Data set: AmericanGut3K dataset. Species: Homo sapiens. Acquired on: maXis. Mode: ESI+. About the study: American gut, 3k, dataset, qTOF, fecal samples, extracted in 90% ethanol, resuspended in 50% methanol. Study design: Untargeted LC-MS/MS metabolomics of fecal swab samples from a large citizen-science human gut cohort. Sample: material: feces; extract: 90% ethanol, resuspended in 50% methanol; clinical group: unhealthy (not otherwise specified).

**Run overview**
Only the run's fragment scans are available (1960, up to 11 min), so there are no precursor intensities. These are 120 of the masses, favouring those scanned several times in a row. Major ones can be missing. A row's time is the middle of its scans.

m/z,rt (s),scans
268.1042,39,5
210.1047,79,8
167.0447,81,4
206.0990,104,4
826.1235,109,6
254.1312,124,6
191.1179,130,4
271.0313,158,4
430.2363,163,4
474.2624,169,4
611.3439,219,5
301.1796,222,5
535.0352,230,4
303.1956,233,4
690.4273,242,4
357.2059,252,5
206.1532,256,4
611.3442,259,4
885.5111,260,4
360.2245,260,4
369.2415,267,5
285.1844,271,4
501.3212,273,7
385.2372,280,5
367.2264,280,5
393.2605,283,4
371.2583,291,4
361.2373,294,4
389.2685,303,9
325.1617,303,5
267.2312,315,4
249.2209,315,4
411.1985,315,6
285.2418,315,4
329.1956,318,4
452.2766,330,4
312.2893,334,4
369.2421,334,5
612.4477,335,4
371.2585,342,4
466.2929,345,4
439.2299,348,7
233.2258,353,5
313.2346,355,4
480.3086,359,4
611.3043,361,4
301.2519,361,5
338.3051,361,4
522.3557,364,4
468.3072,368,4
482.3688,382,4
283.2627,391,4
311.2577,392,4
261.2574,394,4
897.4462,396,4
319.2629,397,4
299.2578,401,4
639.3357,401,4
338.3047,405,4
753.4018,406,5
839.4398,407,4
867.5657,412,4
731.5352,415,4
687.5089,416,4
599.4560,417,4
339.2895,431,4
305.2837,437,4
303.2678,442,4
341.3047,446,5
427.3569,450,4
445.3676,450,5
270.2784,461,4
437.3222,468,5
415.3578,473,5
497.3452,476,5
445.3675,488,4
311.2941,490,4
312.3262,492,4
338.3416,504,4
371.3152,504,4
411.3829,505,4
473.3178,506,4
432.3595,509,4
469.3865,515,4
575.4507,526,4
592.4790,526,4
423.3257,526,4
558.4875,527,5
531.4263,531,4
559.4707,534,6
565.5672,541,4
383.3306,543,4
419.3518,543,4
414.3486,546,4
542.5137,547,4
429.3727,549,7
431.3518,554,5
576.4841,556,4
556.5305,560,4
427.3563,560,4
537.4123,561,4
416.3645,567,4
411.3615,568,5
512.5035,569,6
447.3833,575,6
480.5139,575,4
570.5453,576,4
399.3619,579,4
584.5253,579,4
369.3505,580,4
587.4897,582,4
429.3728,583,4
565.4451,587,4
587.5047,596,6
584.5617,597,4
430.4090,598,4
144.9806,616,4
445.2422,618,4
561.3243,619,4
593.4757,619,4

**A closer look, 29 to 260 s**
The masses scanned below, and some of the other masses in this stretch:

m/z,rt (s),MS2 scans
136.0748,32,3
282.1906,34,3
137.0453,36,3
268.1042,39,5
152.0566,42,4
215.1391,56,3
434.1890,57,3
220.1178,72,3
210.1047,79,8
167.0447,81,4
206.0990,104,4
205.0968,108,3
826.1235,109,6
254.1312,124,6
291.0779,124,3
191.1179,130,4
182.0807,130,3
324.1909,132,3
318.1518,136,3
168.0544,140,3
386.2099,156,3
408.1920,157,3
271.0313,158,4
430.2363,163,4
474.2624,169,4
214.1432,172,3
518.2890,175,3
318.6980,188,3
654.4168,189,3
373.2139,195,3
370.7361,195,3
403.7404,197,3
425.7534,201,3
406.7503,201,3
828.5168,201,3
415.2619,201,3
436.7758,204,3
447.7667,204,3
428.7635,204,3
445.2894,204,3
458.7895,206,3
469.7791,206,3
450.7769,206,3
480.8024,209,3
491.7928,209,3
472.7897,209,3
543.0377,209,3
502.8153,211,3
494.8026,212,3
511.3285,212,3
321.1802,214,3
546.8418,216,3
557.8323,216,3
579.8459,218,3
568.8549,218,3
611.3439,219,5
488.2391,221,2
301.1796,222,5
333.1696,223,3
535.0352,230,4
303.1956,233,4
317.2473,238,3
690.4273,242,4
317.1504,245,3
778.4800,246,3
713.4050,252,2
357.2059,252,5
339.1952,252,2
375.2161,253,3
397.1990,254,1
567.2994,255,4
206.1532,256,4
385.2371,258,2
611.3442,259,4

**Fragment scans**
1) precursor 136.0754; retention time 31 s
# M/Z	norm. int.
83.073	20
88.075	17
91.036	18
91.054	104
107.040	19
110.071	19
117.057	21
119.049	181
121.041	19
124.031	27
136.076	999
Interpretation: Composition C8H10NO+; not identified further. Possibly formed in the source.
Annotated peaks: m/z 91.054 C7H7+ (loss of CH3NO) | m/z 117.057 C8H7N+• | m/z 119.049 C8H7O+ (loss of NH3) | m/z 136.076 C8H10NO+ precursor

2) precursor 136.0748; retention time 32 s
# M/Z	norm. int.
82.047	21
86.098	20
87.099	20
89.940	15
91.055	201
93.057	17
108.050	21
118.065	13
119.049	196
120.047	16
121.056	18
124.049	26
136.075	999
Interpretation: Composition C8H10NO+; not identified further. Possibly formed in the source.
Annotated peaks: m/z 91.055 C7H7+ (loss of CH3NO) | m/z 118.065 C8H8N+ (loss of H2O) | m/z 119.049 C8H7O+ (loss of NH3) | m/z 136.075 C8H10NO+ precursor

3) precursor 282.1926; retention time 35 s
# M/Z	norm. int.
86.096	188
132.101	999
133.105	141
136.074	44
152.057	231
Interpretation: C12H28NO6+; most likely C12H27NO6 as [M+H]+. No structure assigned.
Annotated peaks: m/z 86.096 C5H12N+ (loss of C7H16O6) | m/z 132.101 C6H14NO2+ (loss of C6H14O4) | m/z 136.074 C8H10NO+
Candidates for C12H27NO6 [M+H]+, with the chance of each: OCCOCCOCCOCCN(CCO)CCO, p=0.12 | OCCOCCNCCOCCOCCOCCO, p=0.06 | other, p=0.82

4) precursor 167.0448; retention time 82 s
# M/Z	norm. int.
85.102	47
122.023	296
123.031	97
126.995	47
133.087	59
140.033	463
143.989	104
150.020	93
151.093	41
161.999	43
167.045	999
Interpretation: C7H7N2O3+; most likely C7H6N2O3 as [M+H]+. No structure assigned.
Annotated peaks: m/z 122.023 C6H4NO2+ (loss of CH3NO) | m/z 123.031 C6H5NO2+• | m/z 140.033 C6H6NO3+ (loss of HCN) | m/z 167.045 C7H7N2O3+ precursor
Candidates for C7H6N2O3 [M+H]+, with the chance of each: 6-carbamoylpyridine-2-carboxylic acid, NC(=O)c1cccc(C(=O)O)n1, p=0.26 | 6-carbamoylpyridine-3-carboxylic acid, NC(=O)c1ccc(C(=O)O)cn1, p=0.04 | other, p=0.70

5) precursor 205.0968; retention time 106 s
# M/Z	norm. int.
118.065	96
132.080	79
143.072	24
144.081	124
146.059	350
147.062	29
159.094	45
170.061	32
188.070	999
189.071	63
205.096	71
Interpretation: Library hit: Tryptophan; C11H12N2O2; [M+H]+; NC(Cc1c[nH]c2ccccc12)C(=O)O. Alternative with the same formula: O=C(O)CNCc1c[nH]c2ccccc12.
Annotated peaks: m/z 118.065 C8H8N+ (loss of C3H5NO2) | m/z 132.080 C9H10N+ (loss of C2H3NO2) | m/z 144.081 C10H10N+ (loss of CH3NO2) | m/z 146.059 C9H8NO+ (loss of C2H5NO) | m/z 188.070 C11H10NO2+ (loss of NH3) | m/z 205.096 C11H13N2O2+ precursor

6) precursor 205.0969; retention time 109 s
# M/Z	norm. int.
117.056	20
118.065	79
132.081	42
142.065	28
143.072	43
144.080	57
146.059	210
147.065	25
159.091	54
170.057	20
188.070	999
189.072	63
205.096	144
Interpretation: [M+H]+, C11H12N2O2, NC(Cc1c[nH]c2ccccc12)C(=O)O, Tryptophan [level 2] Could also be O=C(O)CNCc1c[nH]c2ccccc12.
Annotated peaks: m/z 118.065 C8H8N+ (loss of C3H5NO2) | m/z 132.081 C9H10N+ (loss of C2H3NO2) | m/z 144.080 C10H10N+ (loss of CH3NO2) | m/z 146.059 C9H8NO+ (loss of C2H5NO) | m/z 159.091 C10H11N2+ (loss of CH2O2) | m/z 188.070 C11H10NO2+ (loss of NH3) | m/z 205.096 C11H13N2O2+ precursor

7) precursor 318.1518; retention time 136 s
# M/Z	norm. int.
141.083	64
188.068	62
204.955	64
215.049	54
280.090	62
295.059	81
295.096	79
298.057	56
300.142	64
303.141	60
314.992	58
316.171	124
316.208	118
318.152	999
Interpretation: No confident match or formula.

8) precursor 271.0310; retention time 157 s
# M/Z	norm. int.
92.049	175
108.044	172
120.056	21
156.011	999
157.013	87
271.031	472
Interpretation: [M+H]+, C9H10N4O2S2, Cc1nnc(NS(=O)(=O)c2ccc(N)cc2)s1, sulfamethizole [level 2].
Annotated peaks: m/z 92.049 C6H6N+ from *c1ccc(N)cc1 | m/z 108.044 C6H6NO+ (loss of C3H5N3OS2) | m/z 156.011 C6H6NO2S+ from *S(=O)(=O)c1ccc(N)cc1 | m/z 271.031 C9H11N4O2S2+ precursor

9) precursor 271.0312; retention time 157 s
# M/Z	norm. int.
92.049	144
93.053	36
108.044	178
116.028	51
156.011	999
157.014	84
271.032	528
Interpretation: Neutral formula C9H10N4O2S2 ([M+H]+); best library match sulfamethizole, SMILES Cc1nnc(NS(=O)(=O)c2ccc(N)cc2)s1.
Annotated peaks: m/z 92.049 C6H6N+ from *c1ccc(N)cc1 | m/z 108.044 C6H6NO+ (loss of C3H5N3OS2) | m/z 116.028 C3H6N3S+ (loss of C6H5NO2S) | m/z 156.011 C6H6NO2S+ from *S(=O)(=O)c1ccc(N)cc1 | m/z 271.032 C9H11N4O2S2+ precursor

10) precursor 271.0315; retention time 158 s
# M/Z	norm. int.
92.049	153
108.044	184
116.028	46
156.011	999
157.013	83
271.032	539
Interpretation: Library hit: sulfamethizole; C9H10N4O2S2; [M+H]+; c1cc(N)ccc1S(=O)(=O)Nc1nnc(C)s1. Class: Benzene and substituted derivatives.
Annotated peaks: m/z 92.049 C6H6N+ from *c1ccc(N)cc1 | m/z 108.044 C6H6NO+ (loss of C3H5N3OS2) | m/z 156.011 C6H6NO2S+ from *S(=O)(=O)c1ccc(N)cc1 | m/z 271.032 C9H11N4O2S2+ precursor

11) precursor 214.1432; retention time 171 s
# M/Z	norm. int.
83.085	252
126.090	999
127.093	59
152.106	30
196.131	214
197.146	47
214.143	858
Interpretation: Composition C11H20NO3+; not identified further.
Annotated peaks: m/z 83.085 C6H11+ (loss of C5H9NO3) | m/z 126.090 C7H12NO+ (loss of C4H8O2) | m/z 196.131 C11H18NO2+ (loss of H2O) | m/z 214.143 C11H20NO3+ precursor

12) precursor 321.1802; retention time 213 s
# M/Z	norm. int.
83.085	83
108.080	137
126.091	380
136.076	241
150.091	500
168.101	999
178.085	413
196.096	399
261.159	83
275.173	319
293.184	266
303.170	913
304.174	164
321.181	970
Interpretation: C17H25N2O4+; most likely C17H24N2O4 as [M+H]+. No structure assigned.
Annotated peaks: m/z 83.085 C6H11+ | m/z 108.080 C7H10N+ | m/z 126.091 C7H12NO+ (loss of C10H13NO3) | m/z 150.091 C9H12NO+ (loss of C8H13NO3) | m/z 168.101 C9H14NO2+ (loss of C8H11NO2) | m/z 178.085 C10H12NO2+ (loss of C7H13NO2) | m/z 196.096 C10H14NO3+ (loss of C7H11NO) | m/z 261.159 C15H21N2O2+ (loss of C2H4O2) | m/z 275.173 C16H23N2O2+ (loss of CH2O2) | m/z 293.184 C16H25N2O3+ (loss of CO) | m/z 303.170 C17H23N2O3+ (loss of H2O) | m/z 321.181 C17H25N2O4+ precursor

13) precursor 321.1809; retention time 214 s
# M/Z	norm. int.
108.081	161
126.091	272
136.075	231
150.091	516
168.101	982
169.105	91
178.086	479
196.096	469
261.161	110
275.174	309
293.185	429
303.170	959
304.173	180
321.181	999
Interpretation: C17H25N2O4+; most likely C17H24N2O4 as [M+H]+. No structure assigned.
Annotated peaks: m/z 108.081 C7H10N+ | m/z 126.091 C7H12NO+ (loss of C10H13NO3) | m/z 136.075 C8H10NO+ (loss of C9H15NO3) | m/z 150.091 C9H12NO+ (loss of C8H13NO3) | m/z 168.101 C9H14NO2+ (loss of C8H11NO2) | m/z 178.086 C10H12NO2+ (loss of C7H13NO2) | m/z 196.096 C10H14NO3+ (loss of C7H11NO) | m/z 275.174 C16H23N2O2+ (loss of CH2O2) | m/z 293.185 C16H25N2O3+ (loss of CO) | m/z 303.170 C17H23N2O3+ (loss of H2O) | m/z 321.181 C17H25N2O4+ precursor

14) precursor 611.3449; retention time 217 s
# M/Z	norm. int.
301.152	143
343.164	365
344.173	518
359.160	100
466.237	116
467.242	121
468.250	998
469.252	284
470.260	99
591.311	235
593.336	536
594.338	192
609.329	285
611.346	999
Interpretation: C33H47N4O7+; most likely C33H46N4O7 as [M+H]+. No structure assigned. Likely class: Tetrapyrroles and derivatives.
Annotated peaks: m/z 301.152 C17H21N2O3+ | m/z 343.164 C19H23N2O4+ | m/z 344.173 C22H22N3O+ | m/z 466.237 C31H32NO3+ | m/z 467.242 C28H35O6+ (loss of C5H12N4O) | m/z 611.346 C33H47N4O7+ precursor
Candidates for C33H46N4O7 [M+H]+, with the chance of each: CCC1C(C=C2NC(Cc3[nH]c(CC4NC(=O)C(C(C)O)=C4C)c(C)c3CCC(=O)O)=C(CCC(=O)O)C2C)NC(=O)C1C, p=0.06 | CC=C1C(O)NC(Cc2[nH]c(C=c3[nH]c(=C(O)C4NC(=O)C(C)C4CC)c(C)c3CCC(=O)O)c(CCC(=O)O)c2C)C1C, p=0.06 | other, p=0.88

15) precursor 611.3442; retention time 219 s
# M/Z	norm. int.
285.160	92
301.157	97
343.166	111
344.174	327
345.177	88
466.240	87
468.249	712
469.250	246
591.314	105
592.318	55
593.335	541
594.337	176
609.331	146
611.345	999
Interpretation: C33H47N4O7+; most likely C33H46N4O7 as [M+H]+. No structure assigned. Likely class: Tetrapyrroles and derivatives.
Annotated peaks: m/z 285.160 C17H21N2O2+ | m/z 301.157 C22H21O+ | m/z 344.174 C22H22N3O+ | m/z 466.240 C22H34N4O7+• | m/z 611.345 C33H47N4O7+ precursor
Candidates for C33H46N4O7 [M+H]+, with the chance of each: CCC1C(C=C2NC(Cc3[nH]c(CC4NC(=O)C(C(C)O)=C4C)c(C)c3CCC(=O)O)=C(CCC(=O)O)C2C)NC(=O)C1C, p=0.06 | CC=C1C(O)NC(Cc2[nH]c(C=c3[nH]c(=C(O)C4NC(=O)C(C)C4CC)c(C)c3CCC(=O)O)c(CCC(=O)O)c2C)C1C, p=0.06 | other, p=0.88

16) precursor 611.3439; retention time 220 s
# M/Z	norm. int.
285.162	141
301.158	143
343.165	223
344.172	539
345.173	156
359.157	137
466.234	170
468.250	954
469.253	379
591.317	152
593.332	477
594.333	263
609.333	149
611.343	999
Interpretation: C33H47N4O7+; most likely C33H46N4O7 as [M+H]+. No structure assigned. Likely class: Tetrapyrroles and derivatives.
Annotated peaks: m/z 285.162 C22H21+ | m/z 301.158 C22H21O+ | m/z 343.165 C19H23N2O4+ | m/z 344.172 C19H24N2O4+• | m/z 359.157 C19H23N2O5+ | m/z 593.332 C33H45N4O6+ (loss of H2O) | m/z 611.343 C33H47N4O7+ precursor
Candidates for C33H46N4O7 [M+H]+, with the chance of each: CCC1C(C=C2NC(Cc3[nH]c(CC4NC(=O)C(C(C)O)=C4C)c(C)c3CCC(=O)O)=C(CCC(=O)O)C2C)NC(=O)C1C, p=0.06 | CC=C1C(O)NC(Cc2[nH]c(C=c3[nH]c(=C(O)C4NC(=O)C(C)C4CC)c(C)c3CCC(=O)O)c(CCC(=O)O)c2C)C1C, p=0.06 | other, p=0.88

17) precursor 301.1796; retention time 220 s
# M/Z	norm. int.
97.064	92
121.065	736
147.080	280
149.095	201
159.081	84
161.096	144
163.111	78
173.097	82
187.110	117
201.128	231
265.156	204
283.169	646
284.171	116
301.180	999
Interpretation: Composition C19H25O3+; not identified further.
Annotated peaks: m/z 97.064 C6H9O+ | m/z 121.065 C8H9O+ (loss of C11H16O2) | m/z 147.080 C10H11O+ (loss of C9H14O2) | m/z 149.095 C10H13O+ (loss of C9H12O2) | m/z 159.081 C11H11O+ (loss of C8H14O2) | m/z 161.096 C11H13O+ (loss of C8H12O2) | m/z 163.111 C11H15O+ (loss of C8H10O2) | m/z 187.110 C13H15O+ (loss of C6H10O2) | m/z 265.156 C19H21O+ (loss of 2 H2O) | m/z 283.169 C19H23O2+ (loss of H2O) | m/z 301.180 C19H25O3+ precursor

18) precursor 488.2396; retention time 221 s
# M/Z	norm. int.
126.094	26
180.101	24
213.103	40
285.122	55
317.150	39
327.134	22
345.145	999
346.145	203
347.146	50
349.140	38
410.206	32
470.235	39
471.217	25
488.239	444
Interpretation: Composition C25H34N3O7+; not identified further.
Annotated peaks: m/z 213.103 C13H13N2O+ | m/z 285.122 C16H17N2O3+ | m/z 488.239 C25H34N3O7+ precursor

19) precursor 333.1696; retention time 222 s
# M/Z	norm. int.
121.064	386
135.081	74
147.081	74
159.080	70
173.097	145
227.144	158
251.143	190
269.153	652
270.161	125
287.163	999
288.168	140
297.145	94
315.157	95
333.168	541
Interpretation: C19H25O5+; most likely C19H24O5 as [M+H]+. No structure assigned.
Annotated peaks: m/z 121.064 C8H9O+ | m/z 135.081 C9H11O+ (loss of C10H14O4) | m/z 159.080 C11H11O+ (loss of C8H14O4) | m/z 251.143 C18H19O+ | m/z 269.153 C18H21O2+ (loss of CH2O2 + H2O) | m/z 270.161 C18H22O2+• | m/z 287.163 C18H23O3+ (loss of CH2O2) | m/z 315.157 C19H23O4+ (loss of H2O) | m/z 333.168 C19H25O5+ precursor

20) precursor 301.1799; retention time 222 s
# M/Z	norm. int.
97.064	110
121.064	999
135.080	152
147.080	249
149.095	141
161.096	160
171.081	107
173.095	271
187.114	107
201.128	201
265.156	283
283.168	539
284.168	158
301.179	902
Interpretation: Composition C19H25O3+; not identified further. Likely class: Steroids and steroid derivatives.
Annotated peaks: m/z 97.064 C6H9O+ | m/z 121.064 C8H9O+ (loss of C11H16O2) | m/z 135.080 C9H11O+ (loss of C10H14O2) | m/z 147.080 C10H11O+ (loss of C9H14O2) | m/z 149.095 C10H13O+ (loss of C9H12O2) | m/z 161.096 C11H13O+ (loss of C8H12O2) | m/z 171.081 C12H11O+ (loss of C7H14O2) | m/z 173.095 C12H13O+ (loss of C7H12O2) | m/z 201.128 C14H17O+ (loss of C5H8O2) | m/z 265.156 C19H21O+ (loss of 2 H2O) | m/z 283.168 C19H23O2+ (loss of H2O) | m/z 301.179 C19H25O3+ precursor

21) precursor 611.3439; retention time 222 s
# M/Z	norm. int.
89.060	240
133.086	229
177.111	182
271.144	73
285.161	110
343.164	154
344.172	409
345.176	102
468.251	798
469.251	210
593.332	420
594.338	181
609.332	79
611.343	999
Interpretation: C33H47N4O7+; most likely C33H46N4O7 as [M+H]+. No structure assigned. Likely class: Tetrapyrroles and derivatives.
Annotated peaks: m/z 271.144 C16H19N2O2+ | m/z 285.161 C22H21+ | m/z 343.164 C19H23N2O4+ | m/z 468.251 C31H34NO3+ | m/z 593.332 C33H45N4O6+ (loss of H2O) | m/z 611.343 C33H47N4O7+ precursor

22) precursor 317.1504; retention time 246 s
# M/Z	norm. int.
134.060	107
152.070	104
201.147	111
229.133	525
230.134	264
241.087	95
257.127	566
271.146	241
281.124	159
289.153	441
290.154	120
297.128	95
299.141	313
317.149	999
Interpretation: C17H21N2O4+; most likely C17H20N2O4 as [M+H]+. No structure assigned.

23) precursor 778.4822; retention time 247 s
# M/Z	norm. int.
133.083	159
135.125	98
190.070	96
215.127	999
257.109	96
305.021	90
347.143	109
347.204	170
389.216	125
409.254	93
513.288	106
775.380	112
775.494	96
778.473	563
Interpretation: C35H72NO17+; most likely C35H68O17 as [M+NH4]+. No structure assigned. This scan alone may not settle the call.
Annotated peaks: m/z 190.070 C7H12NO5+ | m/z 215.127 C11H19O4+ | m/z 347.143 C26H19O+ | m/z 347.204 C17H31O7+ | m/z 389.216 C19H33O8+ | m/z 409.254 C23H37O6+ | m/z 513.288 C23H45O12+ | m/z 778.473 C35H72NO17+ precursor
Candidates for C35H68O17 [M+NH4]+, with the chance of each: O=C(O)CCCCCCCC(=O)OCCOCCOCCOCCOCCOCCOCCOCCOCCOCCOCCOCCOCCO (in silico), p=0.17 | other, p=0.83

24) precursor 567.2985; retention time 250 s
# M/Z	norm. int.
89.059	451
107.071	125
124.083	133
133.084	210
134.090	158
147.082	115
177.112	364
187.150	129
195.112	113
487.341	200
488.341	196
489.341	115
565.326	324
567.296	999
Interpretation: Neutral losses: SO3 to 487.341. Low-mass fragments fit 107.071 C4H11O3+, 89.059 C4H9O2+. Possible markers: 89.059 (polyethylene glycol unit).

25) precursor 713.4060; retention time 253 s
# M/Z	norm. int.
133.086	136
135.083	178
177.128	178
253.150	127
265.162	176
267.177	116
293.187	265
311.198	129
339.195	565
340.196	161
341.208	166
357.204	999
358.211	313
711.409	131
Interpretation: Ion formula probably C44H57O8+. Another ion of the same compound would help confirm this.
Annotated peaks: m/z 265.162 C12H25O6+ | m/z 311.198 C21H27O2+ | m/z 339.195 C22H27O3+ | m/z 341.208 C22H29O3+ | m/z 357.204 C22H29O4+ | m/z 358.211 C22H30O4+•

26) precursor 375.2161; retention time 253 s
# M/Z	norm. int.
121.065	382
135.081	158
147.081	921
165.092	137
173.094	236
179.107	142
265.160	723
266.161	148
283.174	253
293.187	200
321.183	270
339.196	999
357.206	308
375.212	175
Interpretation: Composition C22H31O5+; not identified further. Another ion of the same compound would help confirm this.

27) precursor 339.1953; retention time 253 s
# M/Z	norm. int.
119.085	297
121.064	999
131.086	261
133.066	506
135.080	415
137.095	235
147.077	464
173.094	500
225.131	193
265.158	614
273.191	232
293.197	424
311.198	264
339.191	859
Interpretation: Neutral losses: CO to 311.198. Low-mass fragments fit 135.080 C9H11O+, 131.086 C10H11+, 119.085 C9H11+.

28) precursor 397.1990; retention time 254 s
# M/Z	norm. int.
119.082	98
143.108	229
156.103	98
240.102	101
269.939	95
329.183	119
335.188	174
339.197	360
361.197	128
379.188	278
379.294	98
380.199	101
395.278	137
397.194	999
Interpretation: Composition C22H30NaO5+; not identified further. Another ion of the same compound would help confirm this.

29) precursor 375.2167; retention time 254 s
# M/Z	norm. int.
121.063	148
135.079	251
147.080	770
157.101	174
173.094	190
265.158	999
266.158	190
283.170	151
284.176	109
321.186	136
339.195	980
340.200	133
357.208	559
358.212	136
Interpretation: C22H31O5+; most likely C22H30O5 as [M+H]+. No structure assigned. Likely class: Steroids and steroid derivatives.
Annotated peaks: m/z 135.079 C9H11O+ | m/z 147.080 C10H11O+ | m/z 157.101 C12H13+ | m/z 265.158 C19H21O+ | m/z 283.170 C19H23O2+ (loss of C3H8O3) | m/z 284.176 C19H24O2+• | m/z 321.186 C22H25O2+ (loss of 3 H2O) | m/z 339.195 C22H27O3+ (loss of 2 H2O)

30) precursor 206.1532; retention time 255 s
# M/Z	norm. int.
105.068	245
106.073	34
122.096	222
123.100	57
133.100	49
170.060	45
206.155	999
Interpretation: Composition C13H20NO+; not identified further. This scan alone may not settle the call.

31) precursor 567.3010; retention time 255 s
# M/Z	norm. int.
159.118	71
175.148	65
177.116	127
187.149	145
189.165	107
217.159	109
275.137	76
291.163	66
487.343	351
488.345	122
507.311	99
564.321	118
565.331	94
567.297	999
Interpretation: Neutral losses: SO3 to 487.343.

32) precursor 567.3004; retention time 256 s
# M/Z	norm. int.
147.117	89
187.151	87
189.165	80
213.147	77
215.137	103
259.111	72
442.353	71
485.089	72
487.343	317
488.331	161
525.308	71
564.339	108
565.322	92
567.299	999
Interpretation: Neutral losses: SO3 to 487.343. Low-mass fragments fit 147.117 C11H15+.

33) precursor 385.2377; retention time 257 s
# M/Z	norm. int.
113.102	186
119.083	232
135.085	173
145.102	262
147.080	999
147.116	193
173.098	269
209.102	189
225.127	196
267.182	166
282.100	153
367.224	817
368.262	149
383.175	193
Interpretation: Composition C24H33O4+; not identified further.

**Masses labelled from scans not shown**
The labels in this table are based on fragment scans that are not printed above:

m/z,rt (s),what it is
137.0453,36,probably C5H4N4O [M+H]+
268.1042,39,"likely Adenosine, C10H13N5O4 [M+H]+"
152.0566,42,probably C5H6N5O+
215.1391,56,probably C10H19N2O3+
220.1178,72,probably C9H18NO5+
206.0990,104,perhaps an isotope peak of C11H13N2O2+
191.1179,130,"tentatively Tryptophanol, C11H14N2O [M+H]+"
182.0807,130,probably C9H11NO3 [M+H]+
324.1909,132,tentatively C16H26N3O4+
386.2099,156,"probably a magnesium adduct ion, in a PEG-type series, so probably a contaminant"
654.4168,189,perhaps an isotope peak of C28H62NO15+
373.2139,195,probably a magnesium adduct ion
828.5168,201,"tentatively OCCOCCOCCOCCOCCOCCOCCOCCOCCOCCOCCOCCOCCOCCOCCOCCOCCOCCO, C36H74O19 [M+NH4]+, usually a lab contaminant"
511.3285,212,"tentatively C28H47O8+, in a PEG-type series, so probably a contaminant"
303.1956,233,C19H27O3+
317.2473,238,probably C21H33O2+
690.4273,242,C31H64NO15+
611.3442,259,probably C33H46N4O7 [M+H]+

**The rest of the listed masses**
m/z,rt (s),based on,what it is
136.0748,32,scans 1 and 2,C8H10NO+
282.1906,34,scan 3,probably C12H27NO6 [M+H]+
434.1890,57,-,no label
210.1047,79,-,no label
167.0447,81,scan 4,probably C7H6N2O3 [M+H]+
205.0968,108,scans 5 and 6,"putatively Tryptophan or an isomer, C11H12N2O2 [M+H]+"
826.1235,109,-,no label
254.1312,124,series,"likely a PEG-type polymer or detergent, one of a series with steps of C2H4O"
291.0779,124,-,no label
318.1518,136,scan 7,no label
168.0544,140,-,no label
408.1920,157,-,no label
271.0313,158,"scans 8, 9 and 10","putatively sulfamethizole, C9H10N4O2S2 [M+H]+, often an added standard"
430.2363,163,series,"likely a PEG-type polymer or detergent, one of a series with steps of C2H4O"
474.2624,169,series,"likely a PEG-type polymer or detergent, one of a series with steps of C2H4O"
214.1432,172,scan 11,C11H20NO3+
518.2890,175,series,"likely a PEG-type polymer or detergent, one of a series with steps of C2H4O"
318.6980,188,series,"likely a PEG-type polymer or detergent, one of a series with steps of C2H4O"
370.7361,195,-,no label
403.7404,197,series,"likely a PEG-type polymer or detergent, one of a series with steps of C2H4O"
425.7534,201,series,"likely a PEG-type polymer or detergent, one of a series with steps of C2H4O"
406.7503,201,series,"likely a PEG-type polymer or detergent, one of a series with steps of C2H4O"
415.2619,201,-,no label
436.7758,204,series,"likely a PEG-type polymer or detergent, one of a series with steps of C2H4O"
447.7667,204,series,"likely a PEG-type polymer or detergent, one of a series with steps of C2H4O"
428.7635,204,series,"likely a PEG-type polymer or detergent, one of a series with steps of C2H4O"
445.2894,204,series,"likely a PEG-type polymer or detergent, one of a series with steps of C2H4O"
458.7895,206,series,"likely a PEG-type polymer or detergent, one of a series with steps of C2H4O"
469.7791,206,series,"likely a PEG-type polymer or detergent, one of a series with steps of C2H4O"
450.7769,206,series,"likely a PEG-type polymer or detergent, one of a series with steps of C2H4O"
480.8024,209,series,"likely a PEG-type polymer or detergent, one of a series with steps of C2H4O"
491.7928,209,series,"likely a PEG-type polymer or detergent, one of a series with steps of C2H4O"
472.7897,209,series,"likely a PEG-type polymer or detergent, one of a series with steps of C2H4O"
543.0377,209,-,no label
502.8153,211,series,"likely a PEG-type polymer or detergent, one of a series with steps of C2H4O"
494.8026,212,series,"likely a PEG-type polymer or detergent, one of a series with steps of C2H4O"
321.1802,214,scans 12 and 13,probably C17H24N2O4 [M+H]+
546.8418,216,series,"likely a PEG-type polymer or detergent, one of a series with steps of C2H4O"
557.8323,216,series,"likely a PEG-type polymer or detergent, one of a series with steps of C2H4O"
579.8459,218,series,"likely a PEG-type polymer or detergent, one of a series with steps of C2H4O"
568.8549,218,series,"likely a PEG-type polymer or detergent, one of a series with steps of C2H4O"
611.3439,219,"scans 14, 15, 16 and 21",probably C33H46N4O7 [M+H]+
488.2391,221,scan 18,C25H34N3O7+
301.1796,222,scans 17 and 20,C19H25O3+
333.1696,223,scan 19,probably C19H24O5 [M+H]+
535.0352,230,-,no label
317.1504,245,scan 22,probably C17H20N2O4 [M+H]+
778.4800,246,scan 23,probably C35H68O17 [M+NH4]+
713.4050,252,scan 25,tentatively C44H57O8+
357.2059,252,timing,probably [M+H-H2O]+ of the molecule that gives 375.2161 (C22H30O5)
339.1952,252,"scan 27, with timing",probably [M+H-2H2O]+ of the molecule that gives 375.2161 (C22H30O5)
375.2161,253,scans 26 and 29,probably C22H30O5 [M+H]+
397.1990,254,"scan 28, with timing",probably [M+Na]+ of the molecule that gives 375.2161 (C22H30O5)
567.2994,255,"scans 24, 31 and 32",no label
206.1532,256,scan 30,probably C13H20NO+
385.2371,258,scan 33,probably C24H33O4+

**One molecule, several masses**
- At 253 s, 4 masses probably come from one molecule, C22H30O5: 375.2161 [M+H]+, 397.1990 [M+Na]+, 357.2059 [M+H-H2O]+ and 339.1952 [M+H-2H2O]+.